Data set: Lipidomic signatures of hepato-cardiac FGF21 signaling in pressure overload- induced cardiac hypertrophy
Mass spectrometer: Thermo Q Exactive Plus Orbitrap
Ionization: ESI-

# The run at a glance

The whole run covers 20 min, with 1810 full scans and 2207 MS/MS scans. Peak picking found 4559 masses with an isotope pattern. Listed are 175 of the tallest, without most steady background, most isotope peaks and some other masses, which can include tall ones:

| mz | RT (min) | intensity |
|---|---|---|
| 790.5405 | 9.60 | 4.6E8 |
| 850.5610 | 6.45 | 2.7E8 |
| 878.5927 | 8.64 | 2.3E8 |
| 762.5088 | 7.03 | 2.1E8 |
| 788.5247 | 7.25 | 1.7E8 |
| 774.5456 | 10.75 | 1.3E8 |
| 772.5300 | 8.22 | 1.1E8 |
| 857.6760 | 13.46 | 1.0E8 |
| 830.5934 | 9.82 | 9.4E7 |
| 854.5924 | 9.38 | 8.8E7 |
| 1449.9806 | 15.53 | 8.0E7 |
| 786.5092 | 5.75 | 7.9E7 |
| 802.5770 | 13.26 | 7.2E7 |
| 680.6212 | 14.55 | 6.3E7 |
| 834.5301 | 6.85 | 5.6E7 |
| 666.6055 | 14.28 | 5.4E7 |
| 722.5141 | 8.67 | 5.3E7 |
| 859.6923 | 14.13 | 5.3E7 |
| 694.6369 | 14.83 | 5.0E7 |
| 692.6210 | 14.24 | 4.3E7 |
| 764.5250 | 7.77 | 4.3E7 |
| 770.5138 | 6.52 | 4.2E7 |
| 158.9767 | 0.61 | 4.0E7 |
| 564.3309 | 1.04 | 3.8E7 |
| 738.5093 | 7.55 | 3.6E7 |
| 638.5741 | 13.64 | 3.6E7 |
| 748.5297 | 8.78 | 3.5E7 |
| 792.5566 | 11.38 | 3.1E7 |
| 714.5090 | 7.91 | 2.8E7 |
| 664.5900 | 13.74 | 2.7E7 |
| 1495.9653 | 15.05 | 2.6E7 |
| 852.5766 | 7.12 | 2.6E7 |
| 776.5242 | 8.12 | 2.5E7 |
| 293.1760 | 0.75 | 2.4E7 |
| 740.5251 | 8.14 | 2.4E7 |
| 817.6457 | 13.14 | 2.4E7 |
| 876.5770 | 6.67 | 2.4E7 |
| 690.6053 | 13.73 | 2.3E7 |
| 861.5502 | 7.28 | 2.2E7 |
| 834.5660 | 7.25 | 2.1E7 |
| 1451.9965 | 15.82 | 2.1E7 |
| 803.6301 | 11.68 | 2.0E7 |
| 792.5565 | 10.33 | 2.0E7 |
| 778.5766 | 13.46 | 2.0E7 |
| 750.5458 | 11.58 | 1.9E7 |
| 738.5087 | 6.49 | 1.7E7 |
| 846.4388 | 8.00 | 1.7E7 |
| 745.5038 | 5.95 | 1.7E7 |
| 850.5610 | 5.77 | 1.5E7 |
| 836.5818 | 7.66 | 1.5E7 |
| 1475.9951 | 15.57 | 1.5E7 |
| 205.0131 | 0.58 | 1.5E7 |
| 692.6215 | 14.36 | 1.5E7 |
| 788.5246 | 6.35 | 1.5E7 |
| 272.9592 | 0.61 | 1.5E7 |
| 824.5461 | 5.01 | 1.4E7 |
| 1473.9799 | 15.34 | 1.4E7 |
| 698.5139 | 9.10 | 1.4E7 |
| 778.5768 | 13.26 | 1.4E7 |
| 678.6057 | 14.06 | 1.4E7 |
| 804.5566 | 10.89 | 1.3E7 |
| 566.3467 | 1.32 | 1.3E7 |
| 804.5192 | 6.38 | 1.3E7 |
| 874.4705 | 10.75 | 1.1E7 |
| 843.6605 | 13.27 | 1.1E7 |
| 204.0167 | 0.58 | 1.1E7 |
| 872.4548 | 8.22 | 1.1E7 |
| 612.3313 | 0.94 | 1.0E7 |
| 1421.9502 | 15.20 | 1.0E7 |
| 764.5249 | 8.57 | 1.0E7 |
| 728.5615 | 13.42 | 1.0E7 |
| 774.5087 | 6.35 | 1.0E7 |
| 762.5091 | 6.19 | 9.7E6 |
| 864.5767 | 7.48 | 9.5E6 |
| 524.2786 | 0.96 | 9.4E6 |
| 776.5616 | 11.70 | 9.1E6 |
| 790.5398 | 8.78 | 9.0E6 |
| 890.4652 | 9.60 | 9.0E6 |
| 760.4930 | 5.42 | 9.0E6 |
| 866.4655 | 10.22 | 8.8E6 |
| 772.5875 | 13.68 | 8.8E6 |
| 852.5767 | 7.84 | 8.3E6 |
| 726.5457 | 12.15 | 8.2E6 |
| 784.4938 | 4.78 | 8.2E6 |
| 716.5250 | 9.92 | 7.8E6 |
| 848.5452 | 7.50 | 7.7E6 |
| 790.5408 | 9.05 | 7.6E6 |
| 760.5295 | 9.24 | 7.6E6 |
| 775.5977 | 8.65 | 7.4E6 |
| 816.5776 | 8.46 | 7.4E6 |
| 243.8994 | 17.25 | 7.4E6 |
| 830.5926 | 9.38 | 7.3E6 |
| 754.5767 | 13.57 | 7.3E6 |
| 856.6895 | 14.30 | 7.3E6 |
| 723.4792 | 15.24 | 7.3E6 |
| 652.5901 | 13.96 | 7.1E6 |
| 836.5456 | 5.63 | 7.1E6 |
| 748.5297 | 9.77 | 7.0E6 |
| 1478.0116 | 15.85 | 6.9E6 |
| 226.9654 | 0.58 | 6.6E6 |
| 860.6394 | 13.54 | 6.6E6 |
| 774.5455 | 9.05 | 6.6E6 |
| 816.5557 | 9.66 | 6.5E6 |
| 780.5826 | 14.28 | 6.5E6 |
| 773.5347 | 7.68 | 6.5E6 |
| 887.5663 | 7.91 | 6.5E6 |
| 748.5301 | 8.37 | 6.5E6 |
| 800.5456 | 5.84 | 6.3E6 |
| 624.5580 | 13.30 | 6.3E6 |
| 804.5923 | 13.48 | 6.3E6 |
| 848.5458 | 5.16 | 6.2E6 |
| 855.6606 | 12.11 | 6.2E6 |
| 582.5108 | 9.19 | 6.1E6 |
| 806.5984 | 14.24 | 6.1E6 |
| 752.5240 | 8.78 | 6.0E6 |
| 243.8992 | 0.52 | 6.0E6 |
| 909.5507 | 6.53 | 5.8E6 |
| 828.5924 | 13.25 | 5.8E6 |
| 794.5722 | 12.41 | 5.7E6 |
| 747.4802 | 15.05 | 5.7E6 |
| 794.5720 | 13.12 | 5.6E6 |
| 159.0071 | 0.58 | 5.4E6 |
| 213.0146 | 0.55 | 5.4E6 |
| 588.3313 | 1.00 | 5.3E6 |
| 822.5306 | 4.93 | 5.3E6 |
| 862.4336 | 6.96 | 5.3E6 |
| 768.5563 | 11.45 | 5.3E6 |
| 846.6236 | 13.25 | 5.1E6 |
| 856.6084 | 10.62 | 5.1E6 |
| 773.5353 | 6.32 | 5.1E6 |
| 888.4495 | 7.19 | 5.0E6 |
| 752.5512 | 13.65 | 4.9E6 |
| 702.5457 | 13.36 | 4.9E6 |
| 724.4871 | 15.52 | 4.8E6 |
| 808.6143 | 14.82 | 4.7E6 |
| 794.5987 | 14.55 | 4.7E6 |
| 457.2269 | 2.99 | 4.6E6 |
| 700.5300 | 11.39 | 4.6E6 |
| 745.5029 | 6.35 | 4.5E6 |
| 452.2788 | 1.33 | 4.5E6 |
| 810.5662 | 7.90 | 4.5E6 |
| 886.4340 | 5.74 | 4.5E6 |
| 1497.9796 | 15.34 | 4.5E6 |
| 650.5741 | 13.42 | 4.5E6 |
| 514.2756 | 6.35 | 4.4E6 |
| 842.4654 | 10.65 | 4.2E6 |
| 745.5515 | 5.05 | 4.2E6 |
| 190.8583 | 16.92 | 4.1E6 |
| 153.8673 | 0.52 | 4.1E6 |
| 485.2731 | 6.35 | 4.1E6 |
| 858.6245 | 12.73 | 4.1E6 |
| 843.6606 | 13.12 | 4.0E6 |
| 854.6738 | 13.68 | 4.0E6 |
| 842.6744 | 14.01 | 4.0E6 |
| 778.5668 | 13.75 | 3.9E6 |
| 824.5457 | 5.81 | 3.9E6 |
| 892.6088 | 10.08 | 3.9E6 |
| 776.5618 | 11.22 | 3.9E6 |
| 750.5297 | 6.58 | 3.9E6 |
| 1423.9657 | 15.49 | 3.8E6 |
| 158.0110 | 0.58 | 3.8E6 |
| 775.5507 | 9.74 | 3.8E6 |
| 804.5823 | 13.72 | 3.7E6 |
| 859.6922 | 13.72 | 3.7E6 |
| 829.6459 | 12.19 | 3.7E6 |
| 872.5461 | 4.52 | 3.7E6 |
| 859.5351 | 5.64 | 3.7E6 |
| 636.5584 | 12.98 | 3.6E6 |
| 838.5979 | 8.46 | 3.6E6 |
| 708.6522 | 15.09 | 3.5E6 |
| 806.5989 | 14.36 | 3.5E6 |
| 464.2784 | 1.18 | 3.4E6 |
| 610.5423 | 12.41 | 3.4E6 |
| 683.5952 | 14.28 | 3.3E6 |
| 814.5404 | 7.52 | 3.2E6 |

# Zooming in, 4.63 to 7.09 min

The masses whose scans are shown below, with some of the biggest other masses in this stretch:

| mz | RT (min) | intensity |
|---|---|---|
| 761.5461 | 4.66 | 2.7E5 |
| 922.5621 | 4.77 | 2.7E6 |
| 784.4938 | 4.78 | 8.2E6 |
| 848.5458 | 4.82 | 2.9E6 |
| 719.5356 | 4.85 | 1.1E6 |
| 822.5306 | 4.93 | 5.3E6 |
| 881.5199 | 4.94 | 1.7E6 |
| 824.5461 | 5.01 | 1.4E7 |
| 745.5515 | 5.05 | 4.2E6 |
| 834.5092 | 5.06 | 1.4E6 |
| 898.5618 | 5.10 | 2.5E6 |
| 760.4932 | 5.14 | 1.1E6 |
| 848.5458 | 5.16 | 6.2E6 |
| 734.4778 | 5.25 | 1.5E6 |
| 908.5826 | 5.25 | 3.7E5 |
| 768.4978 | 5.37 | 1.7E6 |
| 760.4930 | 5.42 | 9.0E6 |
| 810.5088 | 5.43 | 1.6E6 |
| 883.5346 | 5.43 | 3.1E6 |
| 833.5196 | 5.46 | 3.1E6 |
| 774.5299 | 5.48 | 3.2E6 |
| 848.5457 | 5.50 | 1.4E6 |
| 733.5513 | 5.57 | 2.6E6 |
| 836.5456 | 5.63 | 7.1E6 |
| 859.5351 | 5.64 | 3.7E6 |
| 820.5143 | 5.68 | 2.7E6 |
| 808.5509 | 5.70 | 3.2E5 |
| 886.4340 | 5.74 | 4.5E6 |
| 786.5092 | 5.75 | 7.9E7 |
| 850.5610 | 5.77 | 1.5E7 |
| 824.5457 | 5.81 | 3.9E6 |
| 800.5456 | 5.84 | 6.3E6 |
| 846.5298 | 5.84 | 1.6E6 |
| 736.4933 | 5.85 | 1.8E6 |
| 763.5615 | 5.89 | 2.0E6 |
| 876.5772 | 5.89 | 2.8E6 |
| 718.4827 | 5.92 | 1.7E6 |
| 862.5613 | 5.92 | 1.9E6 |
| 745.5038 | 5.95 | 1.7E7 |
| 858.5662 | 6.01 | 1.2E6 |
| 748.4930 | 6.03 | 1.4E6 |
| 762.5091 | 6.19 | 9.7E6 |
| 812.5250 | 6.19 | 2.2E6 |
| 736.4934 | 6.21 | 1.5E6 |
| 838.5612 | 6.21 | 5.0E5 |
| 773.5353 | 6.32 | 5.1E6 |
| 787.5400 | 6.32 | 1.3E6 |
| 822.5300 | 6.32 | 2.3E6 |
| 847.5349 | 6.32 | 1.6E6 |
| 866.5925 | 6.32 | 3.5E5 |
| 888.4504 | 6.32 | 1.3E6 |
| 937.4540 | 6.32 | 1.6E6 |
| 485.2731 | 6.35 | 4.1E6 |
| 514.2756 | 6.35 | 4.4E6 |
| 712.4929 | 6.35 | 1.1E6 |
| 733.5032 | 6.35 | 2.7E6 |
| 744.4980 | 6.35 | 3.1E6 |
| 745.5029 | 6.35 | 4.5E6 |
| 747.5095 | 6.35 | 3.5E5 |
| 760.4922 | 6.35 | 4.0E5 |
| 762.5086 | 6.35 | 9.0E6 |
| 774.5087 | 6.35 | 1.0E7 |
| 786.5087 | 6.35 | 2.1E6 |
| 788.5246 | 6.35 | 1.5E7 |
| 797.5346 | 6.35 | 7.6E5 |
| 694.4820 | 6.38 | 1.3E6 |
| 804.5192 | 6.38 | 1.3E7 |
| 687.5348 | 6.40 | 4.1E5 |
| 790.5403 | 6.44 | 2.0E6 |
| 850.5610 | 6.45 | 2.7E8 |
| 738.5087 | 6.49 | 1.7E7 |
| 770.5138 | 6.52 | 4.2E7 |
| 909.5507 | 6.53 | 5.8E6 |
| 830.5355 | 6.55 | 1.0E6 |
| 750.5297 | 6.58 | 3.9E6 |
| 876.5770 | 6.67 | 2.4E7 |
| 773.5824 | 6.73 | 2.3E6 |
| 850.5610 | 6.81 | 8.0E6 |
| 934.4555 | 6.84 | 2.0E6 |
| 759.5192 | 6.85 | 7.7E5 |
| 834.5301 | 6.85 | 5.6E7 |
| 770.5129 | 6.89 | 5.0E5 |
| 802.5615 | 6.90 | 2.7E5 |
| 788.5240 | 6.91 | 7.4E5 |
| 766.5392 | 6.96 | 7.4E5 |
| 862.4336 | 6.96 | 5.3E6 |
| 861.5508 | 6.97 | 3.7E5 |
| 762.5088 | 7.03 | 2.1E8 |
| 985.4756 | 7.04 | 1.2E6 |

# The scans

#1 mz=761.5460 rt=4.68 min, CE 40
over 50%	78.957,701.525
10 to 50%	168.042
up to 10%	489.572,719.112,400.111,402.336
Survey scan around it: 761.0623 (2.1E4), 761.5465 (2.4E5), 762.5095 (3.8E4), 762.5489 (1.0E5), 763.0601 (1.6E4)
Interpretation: Ion formula probably C40H78N2O9P-. Much of the strong signal is not assigned to this ion.

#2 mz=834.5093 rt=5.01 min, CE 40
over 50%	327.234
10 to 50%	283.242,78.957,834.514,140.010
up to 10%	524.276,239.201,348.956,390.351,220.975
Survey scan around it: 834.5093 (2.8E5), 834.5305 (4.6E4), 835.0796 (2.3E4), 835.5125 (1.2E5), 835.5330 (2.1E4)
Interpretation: Ion C49H73NO8P-, likely [M-H]- of C49H74NO8P; structure open. Likely class: Glycerophospholipids.
Peaks: m/z 239.201 C15H27O2-; m/z 283.242 C21H31-; m/z 524.276 C27H43NO7P-; m/z 834.514 precursor

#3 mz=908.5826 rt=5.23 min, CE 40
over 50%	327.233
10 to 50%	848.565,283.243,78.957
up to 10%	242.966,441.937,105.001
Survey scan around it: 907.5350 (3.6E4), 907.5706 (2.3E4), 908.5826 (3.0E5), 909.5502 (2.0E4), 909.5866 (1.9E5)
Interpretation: A weak lead: PC O-44:12, C52H82NO7P, [M+HCOO]-.
Peaks: m/z 283.243 C21H31-; m/z 327.233 C22H31O2-

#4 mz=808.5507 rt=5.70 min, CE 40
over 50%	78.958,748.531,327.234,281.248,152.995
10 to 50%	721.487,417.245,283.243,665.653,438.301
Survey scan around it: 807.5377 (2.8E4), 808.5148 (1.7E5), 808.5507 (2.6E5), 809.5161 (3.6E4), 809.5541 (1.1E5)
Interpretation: Ion formula probably C45H79NO9P-.

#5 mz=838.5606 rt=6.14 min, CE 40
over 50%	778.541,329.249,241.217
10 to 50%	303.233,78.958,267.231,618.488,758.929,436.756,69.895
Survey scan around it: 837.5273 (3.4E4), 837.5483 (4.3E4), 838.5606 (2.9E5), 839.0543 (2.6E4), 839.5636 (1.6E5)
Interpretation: Lipid: PC 15:0_22:5 (C45H80NO8P, [M+HCOO]-). Double-bond positions are not determined.
Peaks: m/z 241.217 C15H29O2-; m/z 303.233 C20H31O2-; m/z 329.249 C22H33O2-

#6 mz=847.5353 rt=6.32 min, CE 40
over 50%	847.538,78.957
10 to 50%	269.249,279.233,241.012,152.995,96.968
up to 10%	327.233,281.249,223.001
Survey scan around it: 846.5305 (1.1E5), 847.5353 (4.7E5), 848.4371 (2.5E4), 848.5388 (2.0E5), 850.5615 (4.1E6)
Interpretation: phosphatidylinositol; PI 17:0_18:2; C44H81O13P; [M-H]-. Double-bond positions are not determined.
Peaks: m/z 152.995 C3H6O5P-; m/z 223.001 C6H8O7P-; m/z 241.012 C6H10O8P-; m/z 269.249 C17H33O2-; m/z 279.233 C18H31O2-; m/z 281.249 C18H33O2-; m/z 327.233 C22H31O2-; m/z 847.538 precursor

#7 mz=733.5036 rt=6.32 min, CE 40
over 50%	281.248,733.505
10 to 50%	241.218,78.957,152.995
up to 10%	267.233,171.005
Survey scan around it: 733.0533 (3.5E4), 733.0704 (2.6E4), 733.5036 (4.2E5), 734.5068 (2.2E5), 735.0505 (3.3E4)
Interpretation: [M-H]- of PG 15:0_18:1, C39H75O10P (rule-based lipid annotation). Double-bond positions are not determined.
Peaks: m/z 152.995 C3H6O5P-; m/z 241.218 C15H29O2-; m/z 267.233 C17H31O2-; m/z 281.248 C18H33O2-; m/z 733.505 precursor

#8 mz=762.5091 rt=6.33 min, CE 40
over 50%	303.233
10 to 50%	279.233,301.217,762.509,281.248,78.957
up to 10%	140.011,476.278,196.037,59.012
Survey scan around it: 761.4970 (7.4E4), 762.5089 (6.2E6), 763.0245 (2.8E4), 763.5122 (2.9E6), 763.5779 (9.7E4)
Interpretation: [M-H]- of PE 38:6, C43H74NO8P (rule-based lipid annotation). Sum composition; the individual chains are not resolved.
Peaks: m/z 196.037 C5H11NO5P-; m/z 279.233 C18H31O2-; m/z 281.248 C18H33O2-; m/z 301.217 C20H29O2-; m/z 303.233 C20H31O2-; m/z 476.278 C23H43NO7P-; m/z 762.509 precursor

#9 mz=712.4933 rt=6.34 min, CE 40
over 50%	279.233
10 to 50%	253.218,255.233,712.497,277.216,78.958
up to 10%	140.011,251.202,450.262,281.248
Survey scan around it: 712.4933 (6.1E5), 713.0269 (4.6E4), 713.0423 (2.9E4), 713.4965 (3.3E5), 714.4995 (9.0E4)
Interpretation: Lipid: PE 34:3 (C39H72NO8P, [M-H]-).
Peaks: m/z 251.202 C16H27O2-; m/z 253.218 C16H29O2-; m/z 255.233 C16H31O2-; m/z 277.216 C18H29O2-; m/z 279.233 C18H31O2-; m/z 281.248 C18H33O2-; m/z 450.262 C21H41NO7P-; m/z 712.497 precursor

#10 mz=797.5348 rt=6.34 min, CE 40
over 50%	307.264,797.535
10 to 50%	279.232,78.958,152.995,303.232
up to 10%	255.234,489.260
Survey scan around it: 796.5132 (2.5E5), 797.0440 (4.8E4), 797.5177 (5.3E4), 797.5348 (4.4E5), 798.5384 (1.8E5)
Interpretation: PG 18:2_20:2, C44H79O10P, [M-H]-; phosphatidylglycerol (or its isomer BMP) by its class-specific fragments. Chain lengths come from the fragments; sn-positions and double-bond positions are open.
Peaks: m/z 279.232 C18H31O2-; m/z 303.232 C20H31O2-; m/z 307.264 C20H35O2-; m/z 797.535 precursor

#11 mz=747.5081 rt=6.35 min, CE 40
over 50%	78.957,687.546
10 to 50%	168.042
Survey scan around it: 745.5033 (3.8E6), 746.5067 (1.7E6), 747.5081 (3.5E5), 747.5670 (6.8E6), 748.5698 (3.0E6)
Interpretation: Ion formula probably C40H74O10P-. What was isolated is the M+2 isotope of that ion. The spectrum may be mixed.

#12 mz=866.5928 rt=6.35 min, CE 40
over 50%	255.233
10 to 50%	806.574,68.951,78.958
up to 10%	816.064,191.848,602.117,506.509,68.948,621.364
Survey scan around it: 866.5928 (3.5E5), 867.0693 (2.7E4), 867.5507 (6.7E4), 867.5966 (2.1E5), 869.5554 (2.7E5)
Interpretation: Ion formula probably C48H85NO10P-. Likely class: Glycerophospholipids.
Peaks: m/z 255.233 C16H31O2-

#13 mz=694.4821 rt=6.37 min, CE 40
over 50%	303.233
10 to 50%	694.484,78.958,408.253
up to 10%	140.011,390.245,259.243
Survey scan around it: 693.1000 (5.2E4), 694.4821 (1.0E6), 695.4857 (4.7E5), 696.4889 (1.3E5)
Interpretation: Ion C39H69NO7P-, likely [M-H]- of C39H70NO7P; structure open. Likely class: Glycerophospholipids.
Peaks: m/z 140.011 C2H7NO4P-; m/z 259.243 C19H31-; m/z 303.233 C20H31O2-; m/z 694.484 precursor

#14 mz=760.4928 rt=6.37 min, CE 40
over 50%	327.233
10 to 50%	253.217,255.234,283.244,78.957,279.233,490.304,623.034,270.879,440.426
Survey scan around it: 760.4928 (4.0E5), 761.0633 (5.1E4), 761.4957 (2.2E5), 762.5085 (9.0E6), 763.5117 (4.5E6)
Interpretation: Ion C43H71NO8P-, likely [M-H]- of C43H72NO8P; structure open. Likely class: Glycerophospholipids.
Peaks: m/z 253.217 C16H29O2-; m/z 279.233 C18H31O2-; m/z 283.244 C21H31-; m/z 327.233 C22H31O2-; m/z 440.426 C31H54N-

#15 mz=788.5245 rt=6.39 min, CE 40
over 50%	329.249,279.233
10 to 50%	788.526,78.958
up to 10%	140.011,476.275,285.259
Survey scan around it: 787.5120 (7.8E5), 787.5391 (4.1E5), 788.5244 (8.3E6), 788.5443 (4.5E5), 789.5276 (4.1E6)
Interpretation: The fragments point to phosphatidylethanolamine: PE 18:2_22:5, C45H76NO8P, [M-H]-. Chain lengths come from the fragments; sn-positions and double-bond positions are open.
Peaks: m/z 279.233 C18H31O2-; m/z 285.259 C21H33-; m/z 329.249 C22H33O2-; m/z 788.526 precursor

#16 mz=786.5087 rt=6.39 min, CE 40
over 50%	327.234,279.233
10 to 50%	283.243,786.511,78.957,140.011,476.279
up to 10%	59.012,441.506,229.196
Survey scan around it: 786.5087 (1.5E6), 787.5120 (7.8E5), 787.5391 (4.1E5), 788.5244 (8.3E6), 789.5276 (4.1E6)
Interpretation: [M-H]- of PE 18:2_22:6, C45H74NO8P (rule-based lipid annotation). Double-bond positions are not determined.
Peaks: m/z 140.011 C6H4O4-•; m/z 229.196 C17H25-; m/z 279.233 C18H31O2-; m/z 283.243 C21H31-; m/z 476.279 C30H38NO4-; m/z 786.511 precursor

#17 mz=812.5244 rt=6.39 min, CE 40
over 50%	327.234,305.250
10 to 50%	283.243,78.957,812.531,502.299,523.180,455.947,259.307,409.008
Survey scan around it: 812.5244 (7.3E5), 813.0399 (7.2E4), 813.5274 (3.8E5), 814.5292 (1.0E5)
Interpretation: Ion C47H75NO8P-, likely [M-H]- of C47H76NO8P; structure open. Likely class: Glycerophospholipids.
Peaks: m/z 283.243 C21H31-; m/z 327.234 C22H31O2-; m/z 812.531 precursor

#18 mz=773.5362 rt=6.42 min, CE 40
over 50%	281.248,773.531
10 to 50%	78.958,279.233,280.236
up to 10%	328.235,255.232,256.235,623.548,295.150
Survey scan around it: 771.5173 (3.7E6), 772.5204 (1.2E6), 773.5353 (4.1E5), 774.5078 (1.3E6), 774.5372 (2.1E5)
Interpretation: Ion C42H78O10P-, likely [M-H]- of C42H79O10P; structure open. Likely class: Glycerophospholipids. A better scan would help confirm this.
Peaks: m/z 255.232 C16H31O2-; m/z 279.233 C18H31O2-; m/z 281.248 C18H33O2-; m/z 773.531 precursor

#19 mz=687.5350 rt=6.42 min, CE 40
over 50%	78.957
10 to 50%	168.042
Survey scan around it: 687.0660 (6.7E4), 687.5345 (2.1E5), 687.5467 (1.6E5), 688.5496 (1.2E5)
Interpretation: Ion formula probably C39H76O7P-. Much of the strong signal is not assigned to this ion. The spectrum may be mixed.

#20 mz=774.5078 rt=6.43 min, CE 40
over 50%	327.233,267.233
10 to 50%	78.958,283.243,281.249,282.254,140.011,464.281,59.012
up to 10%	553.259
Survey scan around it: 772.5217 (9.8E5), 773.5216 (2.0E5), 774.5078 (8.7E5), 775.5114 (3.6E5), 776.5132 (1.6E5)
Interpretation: Fragments are those of a phosphatidylethanolamine. Mass fits PE 17:1_22:6, C44H74NO8P, as [M-H]-.
Peaks: m/z 140.011 C2H7NO4P-; m/z 267.233 C17H31O2-; m/z 281.249 C18H33O2-; m/z 283.243 C21H31-; m/z 327.233 C22H31O2-; m/z 464.281 C29H38NO4-

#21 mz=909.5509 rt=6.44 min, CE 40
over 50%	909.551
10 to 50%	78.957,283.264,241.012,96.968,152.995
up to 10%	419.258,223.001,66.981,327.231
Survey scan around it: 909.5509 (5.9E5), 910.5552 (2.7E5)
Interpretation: [M-H]- of PI 18:0_22:6, C49H83O13P (rule-based lipid annotation).
Peaks: m/z 152.995 C3H6O5P-; m/z 223.001 C6H8O7P-; m/z 241.012 C6H10O8P-; m/z 283.264 C18H35O2-; m/z 419.258 C28H35O3-; m/z 909.551 precursor

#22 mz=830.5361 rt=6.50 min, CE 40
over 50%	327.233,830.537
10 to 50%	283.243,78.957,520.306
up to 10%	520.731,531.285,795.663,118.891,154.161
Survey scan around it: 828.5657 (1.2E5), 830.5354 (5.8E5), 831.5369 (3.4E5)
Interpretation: Ion C47H77NO9P-, likely [M-H]- of C47H78NO9P; structure open. Likely class: Glycerophospholipids.
Possible structures for C47H78NO9P [M-H]- (probability): CCC=CCC=CCC=CCC=CCC=CCC=CCCC(=O)OC(COC(=O)CCC=CCCCCCCCCCCCCC)COP(=O)(O)OCC(N)C(C)=O 0.11; CCC=CCC=CCC=CCC=CCC=CCC=CCCC(=O)OCC(COP(=O)(O)OCCNC(=O)CCCCCCCC=CCCCCCCCC)OC(C)=O 0.10; CCC=CCC=CCC=CCC=CCC=CCC=CCCC(=O)OC(COC(C)=O)COP(=O)(O)OCCNC(=O)CCCCCCCC=CCCCCCCCC 0.10; CCC=CCC=CCC=CCC=CCC=CCC=CCCC(=O)OCC(COP(=O)(O)OCCNC(=O)CCCCC)OC(=O)CCCCCCCC=CCCCC 0.04; CCC=CCC=CCC=CCC=CCC=CCC=CCCC(=O)OC(COC(=O)CCCCCCCC=CCCCC)COP(=O)(O)OCCNC(=O)CCCCC 0.04; not listed 0.61
Peaks: m/z 283.243 C21H31-; m/z 327.233 C22H31O2-; m/z 520.306 C32H42NO5-; m/z 830.537 precursor

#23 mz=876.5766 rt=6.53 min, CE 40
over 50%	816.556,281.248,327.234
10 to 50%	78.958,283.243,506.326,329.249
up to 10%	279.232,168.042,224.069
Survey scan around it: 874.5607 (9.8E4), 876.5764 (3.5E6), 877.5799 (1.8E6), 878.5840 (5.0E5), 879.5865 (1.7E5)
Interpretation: PC 18:1_22:6, C48H82NO8P, [M+HCOO]-; phosphatidylcholine by its class-specific fragments.
Peaks: m/z 168.042 C4H11NO4P-; m/z 224.069 C7H15NO5P-; m/z 279.232 C18H31O2-; m/z 281.248 C18H33O2-; m/z 283.243 C21H31-; m/z 327.234 C22H31O2-; m/z 329.249 C22H33O2-; m/z 506.326 C32H44NO4-; m/z 816.556 C47H79NO8P- loss of C2H4O2

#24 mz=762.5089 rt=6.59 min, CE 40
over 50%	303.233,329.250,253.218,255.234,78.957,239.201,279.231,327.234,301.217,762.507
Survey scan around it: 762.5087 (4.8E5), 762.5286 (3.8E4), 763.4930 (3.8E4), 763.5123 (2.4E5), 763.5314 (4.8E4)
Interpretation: Composition C43H73NO8P-; not identified further. Likely class: Glycerophospholipids.
Peaks: m/z 239.201 C15H27O2-; m/z 253.218 C16H29O2-; m/z 301.217 C20H29O2-; m/z 303.233 C20H31O2-; m/z 327.234 C22H31O2-; m/z 762.507 precursor

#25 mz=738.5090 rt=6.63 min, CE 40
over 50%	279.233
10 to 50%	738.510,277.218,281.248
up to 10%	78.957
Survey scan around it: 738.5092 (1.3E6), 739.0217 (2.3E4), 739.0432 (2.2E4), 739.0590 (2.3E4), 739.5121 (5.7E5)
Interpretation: Lipid: PE 18:2_18:2 (C41H74NO8P, [M-H]-).
Peaks: m/z 277.218 C18H29O2-; m/z 279.233 C18H31O2-; m/z 281.248 C18H33O2-; m/z 738.510 precursor

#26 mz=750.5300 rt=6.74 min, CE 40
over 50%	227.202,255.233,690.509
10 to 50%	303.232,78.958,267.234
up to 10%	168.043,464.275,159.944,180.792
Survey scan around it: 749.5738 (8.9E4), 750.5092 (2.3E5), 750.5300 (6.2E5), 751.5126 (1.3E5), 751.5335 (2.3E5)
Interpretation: Fragments are those of a phosphatidylcholine. Mass fits PC 14:0_16:0, C38H76NO8P, as [M+HCOO]-. The spectrum gives chain length, not branching or attachment site.
Peaks: m/z 168.043 C4H11NO4P-; m/z 227.202 C14H27O2-; m/z 255.233 C16H31O2-; m/z 303.232 C20H31O2-; m/z 690.509 C37H73NO8P- loss of C2H4O2

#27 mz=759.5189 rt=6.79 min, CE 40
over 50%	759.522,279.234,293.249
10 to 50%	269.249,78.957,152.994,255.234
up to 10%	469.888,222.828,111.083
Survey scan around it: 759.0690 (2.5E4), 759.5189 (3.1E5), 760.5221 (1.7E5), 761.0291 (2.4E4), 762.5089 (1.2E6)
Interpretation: [M-H]- of PG 35:2, C41H77O10P (rule-based lipid annotation). Sum composition; the individual chains are not resolved.
Peaks: m/z 269.249 C17H33O2-; m/z 293.249 C19H33O2-; m/z 759.522 precursor

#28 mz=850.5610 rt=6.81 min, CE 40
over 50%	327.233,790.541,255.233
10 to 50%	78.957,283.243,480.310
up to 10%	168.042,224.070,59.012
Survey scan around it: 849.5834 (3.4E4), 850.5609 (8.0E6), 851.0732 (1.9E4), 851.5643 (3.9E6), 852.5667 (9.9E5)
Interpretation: PC 16:0_22:6, C46H80NO8P, [M+HCOO]-; phosphatidylcholine by its class-specific fragments. Double-bond positions are not determined.
Peaks: m/z 224.070 C7H15NO5P-; m/z 255.233 C16H31O2-; m/z 283.243 C21H31-; m/z 327.233 C22H31O2-

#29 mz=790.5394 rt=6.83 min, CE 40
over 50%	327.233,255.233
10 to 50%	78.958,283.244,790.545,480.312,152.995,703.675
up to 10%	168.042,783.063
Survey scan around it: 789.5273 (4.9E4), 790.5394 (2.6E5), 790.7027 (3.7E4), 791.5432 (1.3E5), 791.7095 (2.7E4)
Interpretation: Ion C45H77NO8P-, likely [M-H]- of C45H78NO8P; structure open. Likely class: Glycerophospholipids.
Possible structures for C45H78NO8P [M-H]- (probability): PE-NMe2(16:0/22:6(4Z,7Z,10Z,13Z,16Z,19Z)), CCC=CCC=CCC=CCC=CCC=CCC=CCCC(=O)OC(COC(=O)CCCCCCCCCCCCCCC)COP(=O)(O)OCCN(C)C 0.22; PE-NMe2(22:6(4Z,7Z,10Z,13Z,16Z,19Z)/16:0), CCC=CCC=CCC=CCC=CCC=CCC=CCCC(=O)OCC(COP(=O)(O)OCCN(C)C)OC(=O)CCCCCCCCCCCCCCC 0.17; not listed 0.61
Peaks: m/z 152.995 C3H6O5P-; m/z 255.233 C16H31O2-; m/z 327.233 C22H31O2-; m/z 480.312 C30H42NO4-; m/z 790.545 precursor

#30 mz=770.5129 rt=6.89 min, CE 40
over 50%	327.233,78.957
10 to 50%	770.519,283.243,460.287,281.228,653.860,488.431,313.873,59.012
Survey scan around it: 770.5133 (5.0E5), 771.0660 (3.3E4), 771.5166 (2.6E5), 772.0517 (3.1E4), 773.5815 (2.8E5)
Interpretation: Ion C45H73NO7P-, likely [M-H]- of C45H74NO7P; structure open. Likely class: Glycerophospholipids.
Peaks: m/z 281.228 C21H29-; m/z 283.243 C21H31-; m/z 327.233 C22H31O2-; m/z 460.287 C30H38NO3-; m/z 770.519 precursor

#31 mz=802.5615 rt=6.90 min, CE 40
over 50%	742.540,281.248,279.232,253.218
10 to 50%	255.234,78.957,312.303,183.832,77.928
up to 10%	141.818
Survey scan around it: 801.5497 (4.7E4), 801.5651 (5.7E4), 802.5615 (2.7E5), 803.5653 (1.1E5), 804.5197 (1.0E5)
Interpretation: Level 3: PC 34:2 | C42H80NO8P | [M+HCOO]-.
Peaks: m/z 279.232 C18H31O2-; m/z 281.248 C18H33O2-; m/z 742.540 C41H77NO8P- loss of C2H4O2

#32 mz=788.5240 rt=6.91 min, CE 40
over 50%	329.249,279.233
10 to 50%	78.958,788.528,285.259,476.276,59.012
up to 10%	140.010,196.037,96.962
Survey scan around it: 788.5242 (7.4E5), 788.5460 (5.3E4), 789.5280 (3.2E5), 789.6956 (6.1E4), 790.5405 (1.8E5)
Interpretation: Lipid: PE 18:2_22:5 (C45H76NO8P, [M-H]-).
Peaks: m/z 196.037 C5H11NO5P-; m/z 279.233 C18H31O2-; m/z 285.259 C21H33-; m/z 329.249 C22H33O2-; m/z 788.528 precursor

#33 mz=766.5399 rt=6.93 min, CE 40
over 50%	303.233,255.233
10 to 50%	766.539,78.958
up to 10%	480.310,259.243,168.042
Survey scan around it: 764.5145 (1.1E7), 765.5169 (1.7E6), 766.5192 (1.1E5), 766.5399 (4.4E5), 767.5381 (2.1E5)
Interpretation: Composition C43H77NO8P-; not identified further. Likely class: Glycerophospholipids.
Peaks: m/z 168.042 C4H11NO4P-; m/z 255.233 C16H31O2-; m/z 259.243 C19H31-; m/z 303.233 C20H31O2-; m/z 480.310 C23H47NO7P-; m/z 766.539 precursor

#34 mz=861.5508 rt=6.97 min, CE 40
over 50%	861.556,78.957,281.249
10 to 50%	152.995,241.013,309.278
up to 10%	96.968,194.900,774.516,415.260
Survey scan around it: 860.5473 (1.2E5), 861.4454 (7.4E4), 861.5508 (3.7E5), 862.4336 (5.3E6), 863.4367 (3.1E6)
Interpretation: [M-H]- of PI 18:1_18:1, C45H83O13P (rule-based lipid annotation). Chain lengths come from the fragments; sn-positions and double-bond positions are open.
Peaks: m/z 281.249 C18H33O2-; m/z 415.260 C22H40O5P-; m/z 861.556 precursor

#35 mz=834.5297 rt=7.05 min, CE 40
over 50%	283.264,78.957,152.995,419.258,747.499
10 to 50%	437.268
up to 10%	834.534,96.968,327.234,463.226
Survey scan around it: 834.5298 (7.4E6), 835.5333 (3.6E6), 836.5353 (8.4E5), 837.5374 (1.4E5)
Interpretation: Lipid: PS 18:0_22:6 (C46H78NO10P, [M-H]-). Double-bond positions are not determined.
Peaks: m/z 152.995 C3H6O5P-; m/z 283.264 C18H35O2-; m/z 327.234 C22H31O2-; m/z 419.258 C28H35O3-; m/z 463.226 C25H36O6P-; m/z 834.534 precursor

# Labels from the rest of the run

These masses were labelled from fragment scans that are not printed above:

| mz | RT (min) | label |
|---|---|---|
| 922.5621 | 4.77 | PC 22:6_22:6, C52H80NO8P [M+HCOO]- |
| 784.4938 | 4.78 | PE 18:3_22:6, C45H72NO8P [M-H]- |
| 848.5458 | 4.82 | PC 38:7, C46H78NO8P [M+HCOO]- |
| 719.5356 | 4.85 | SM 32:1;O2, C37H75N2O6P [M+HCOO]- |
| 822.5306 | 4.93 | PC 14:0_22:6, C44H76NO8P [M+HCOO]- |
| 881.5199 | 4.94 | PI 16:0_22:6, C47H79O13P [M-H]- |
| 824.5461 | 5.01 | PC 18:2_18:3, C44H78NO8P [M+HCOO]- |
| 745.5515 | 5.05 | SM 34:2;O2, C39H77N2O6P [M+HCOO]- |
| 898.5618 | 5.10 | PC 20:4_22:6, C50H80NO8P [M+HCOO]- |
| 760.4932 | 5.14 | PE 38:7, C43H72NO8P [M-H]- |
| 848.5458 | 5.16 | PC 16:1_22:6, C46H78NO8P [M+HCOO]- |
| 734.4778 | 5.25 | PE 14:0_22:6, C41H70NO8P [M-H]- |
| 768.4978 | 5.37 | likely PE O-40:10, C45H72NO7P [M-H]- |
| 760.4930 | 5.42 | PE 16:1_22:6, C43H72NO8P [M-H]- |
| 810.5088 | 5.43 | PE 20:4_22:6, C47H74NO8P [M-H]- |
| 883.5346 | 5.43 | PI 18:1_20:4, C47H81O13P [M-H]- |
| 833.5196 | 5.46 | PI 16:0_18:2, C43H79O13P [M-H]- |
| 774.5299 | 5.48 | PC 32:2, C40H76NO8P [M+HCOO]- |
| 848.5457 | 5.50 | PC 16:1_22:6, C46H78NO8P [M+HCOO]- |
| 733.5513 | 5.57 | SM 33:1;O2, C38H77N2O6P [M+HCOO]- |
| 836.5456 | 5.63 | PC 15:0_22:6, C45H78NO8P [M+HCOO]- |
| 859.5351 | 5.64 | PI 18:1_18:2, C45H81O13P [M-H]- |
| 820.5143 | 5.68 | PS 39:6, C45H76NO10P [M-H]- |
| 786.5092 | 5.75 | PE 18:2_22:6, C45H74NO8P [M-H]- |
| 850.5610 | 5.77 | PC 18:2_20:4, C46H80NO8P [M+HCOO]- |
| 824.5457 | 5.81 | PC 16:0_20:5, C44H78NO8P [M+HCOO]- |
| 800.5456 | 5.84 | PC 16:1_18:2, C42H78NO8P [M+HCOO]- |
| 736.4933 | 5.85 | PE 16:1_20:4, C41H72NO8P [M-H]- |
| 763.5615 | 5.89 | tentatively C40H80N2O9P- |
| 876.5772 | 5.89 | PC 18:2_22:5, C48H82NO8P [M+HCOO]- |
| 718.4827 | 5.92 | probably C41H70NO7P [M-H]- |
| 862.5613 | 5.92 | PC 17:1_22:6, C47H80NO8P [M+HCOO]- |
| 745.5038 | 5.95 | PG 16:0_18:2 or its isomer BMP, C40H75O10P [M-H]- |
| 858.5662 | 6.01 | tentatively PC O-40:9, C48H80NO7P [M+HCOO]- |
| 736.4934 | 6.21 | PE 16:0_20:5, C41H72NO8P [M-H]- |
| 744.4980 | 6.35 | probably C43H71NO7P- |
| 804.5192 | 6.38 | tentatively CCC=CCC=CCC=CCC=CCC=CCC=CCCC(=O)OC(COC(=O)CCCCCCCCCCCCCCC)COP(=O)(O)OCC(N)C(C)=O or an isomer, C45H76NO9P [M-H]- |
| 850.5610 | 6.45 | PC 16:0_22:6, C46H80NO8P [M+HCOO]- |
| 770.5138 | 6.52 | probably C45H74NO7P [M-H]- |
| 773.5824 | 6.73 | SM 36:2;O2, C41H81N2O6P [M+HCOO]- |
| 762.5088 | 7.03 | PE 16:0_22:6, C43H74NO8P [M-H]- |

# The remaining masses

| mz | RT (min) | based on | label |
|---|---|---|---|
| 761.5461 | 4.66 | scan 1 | tentatively C40H78N2O9P- (the spectrum may be mixed) |
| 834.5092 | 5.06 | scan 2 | probably C49H74NO8P [M-H]- |
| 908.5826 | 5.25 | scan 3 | tentatively PC O-44:12, C52H82NO7P [M+HCOO]- |
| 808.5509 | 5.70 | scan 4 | tentatively C45H79NO9P- |
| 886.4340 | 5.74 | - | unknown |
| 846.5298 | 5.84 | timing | probably [M-H+HCOONa]- of the molecule that gives 824.5457 (PC 16:0_20:5) |
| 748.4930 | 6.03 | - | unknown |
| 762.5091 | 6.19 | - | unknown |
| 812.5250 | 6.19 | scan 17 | probably C47H76NO8P [M-H]- |
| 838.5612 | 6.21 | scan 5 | PC 15:0_22:5, C45H80NO8P [M+HCOO]- |
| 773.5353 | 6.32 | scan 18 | probably C42H79O10P [M-H]- |
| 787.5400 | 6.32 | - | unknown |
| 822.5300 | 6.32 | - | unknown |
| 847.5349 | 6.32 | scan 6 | PI 17:0_18:2, C44H81O13P [M-H]- |
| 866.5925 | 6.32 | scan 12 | tentatively C48H85NO10P- |
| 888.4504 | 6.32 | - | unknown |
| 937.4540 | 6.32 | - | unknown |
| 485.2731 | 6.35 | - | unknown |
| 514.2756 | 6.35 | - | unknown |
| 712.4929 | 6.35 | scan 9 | PE 34:3, C39H72NO8P [M-H]- |
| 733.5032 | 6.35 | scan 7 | PG 15:0_18:1 or its isomer BMP, C39H75O10P [M-H]- |
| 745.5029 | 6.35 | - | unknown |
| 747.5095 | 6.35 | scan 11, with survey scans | probably an isotope peak of 745.5029 |
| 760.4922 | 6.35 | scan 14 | probably C43H72NO8P [M-H]- |
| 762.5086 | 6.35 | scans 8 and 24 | PE 38:6, C43H74NO8P [M-H]- |
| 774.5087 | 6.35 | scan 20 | PE 17:1_22:6, C44H74NO8P [M-H]- |
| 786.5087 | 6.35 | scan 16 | PE 18:2_22:6, C45H74NO8P [M-H]- |
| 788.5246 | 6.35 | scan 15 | PE 18:2_22:5, C45H76NO8P [M-H]- |
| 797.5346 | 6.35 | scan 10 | PG 18:2_20:2 or its isomer BMP, C44H79O10P [M-H]- |
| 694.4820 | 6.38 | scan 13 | probably C39H70NO7P [M-H]- |
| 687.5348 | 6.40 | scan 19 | tentatively C39H76O7P- (the spectrum may be mixed) |
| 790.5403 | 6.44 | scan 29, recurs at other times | probably C45H78NO8P [M-H]- (perhaps background, or a peak's tail) |
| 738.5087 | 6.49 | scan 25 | PE 18:2_18:2, C41H74NO8P [M-H]- |
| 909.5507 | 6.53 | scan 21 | PI 18:0_22:6, C49H83O13P [M-H]- |
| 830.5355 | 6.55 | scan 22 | probably C47H78NO9P [M-H]- |
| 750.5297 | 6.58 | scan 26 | PC 14:0_16:0, C38H76NO8P [M+HCOO]- |
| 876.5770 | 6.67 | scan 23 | PC 18:1_22:6, C48H82NO8P [M+HCOO]- |
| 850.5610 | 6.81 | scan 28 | PC 16:0_22:6, C46H80NO8P [M+HCOO]- |
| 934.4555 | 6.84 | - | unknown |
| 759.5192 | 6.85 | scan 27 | PG 35:2 or its isomer BMP, C41H77O10P [M-H]- |
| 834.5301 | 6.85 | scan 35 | PS 18:0_22:6, C46H78NO10P [M-H]- |
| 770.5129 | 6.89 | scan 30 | probably C45H74NO7P [M-H]- |
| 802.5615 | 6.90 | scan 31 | PC 34:2, C42H80NO8P [M+HCOO]- |
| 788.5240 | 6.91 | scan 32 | PE 18:2_22:5, C45H76NO8P [M-H]- |
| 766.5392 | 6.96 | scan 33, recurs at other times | C43H77NO8P- (perhaps background, or a peak's tail) |
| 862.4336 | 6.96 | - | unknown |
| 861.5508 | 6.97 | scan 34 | PI 18:1_18:1, C45H83O13P [M-H]- |
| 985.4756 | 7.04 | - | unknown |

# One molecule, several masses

- At 5.81 min, 2 masses probably come from one molecule, PC 16:0_20:5 (C44H78NO8P): 824.5457 [M+HCOO]- and 846.5298 [M-H+HCOONa]-.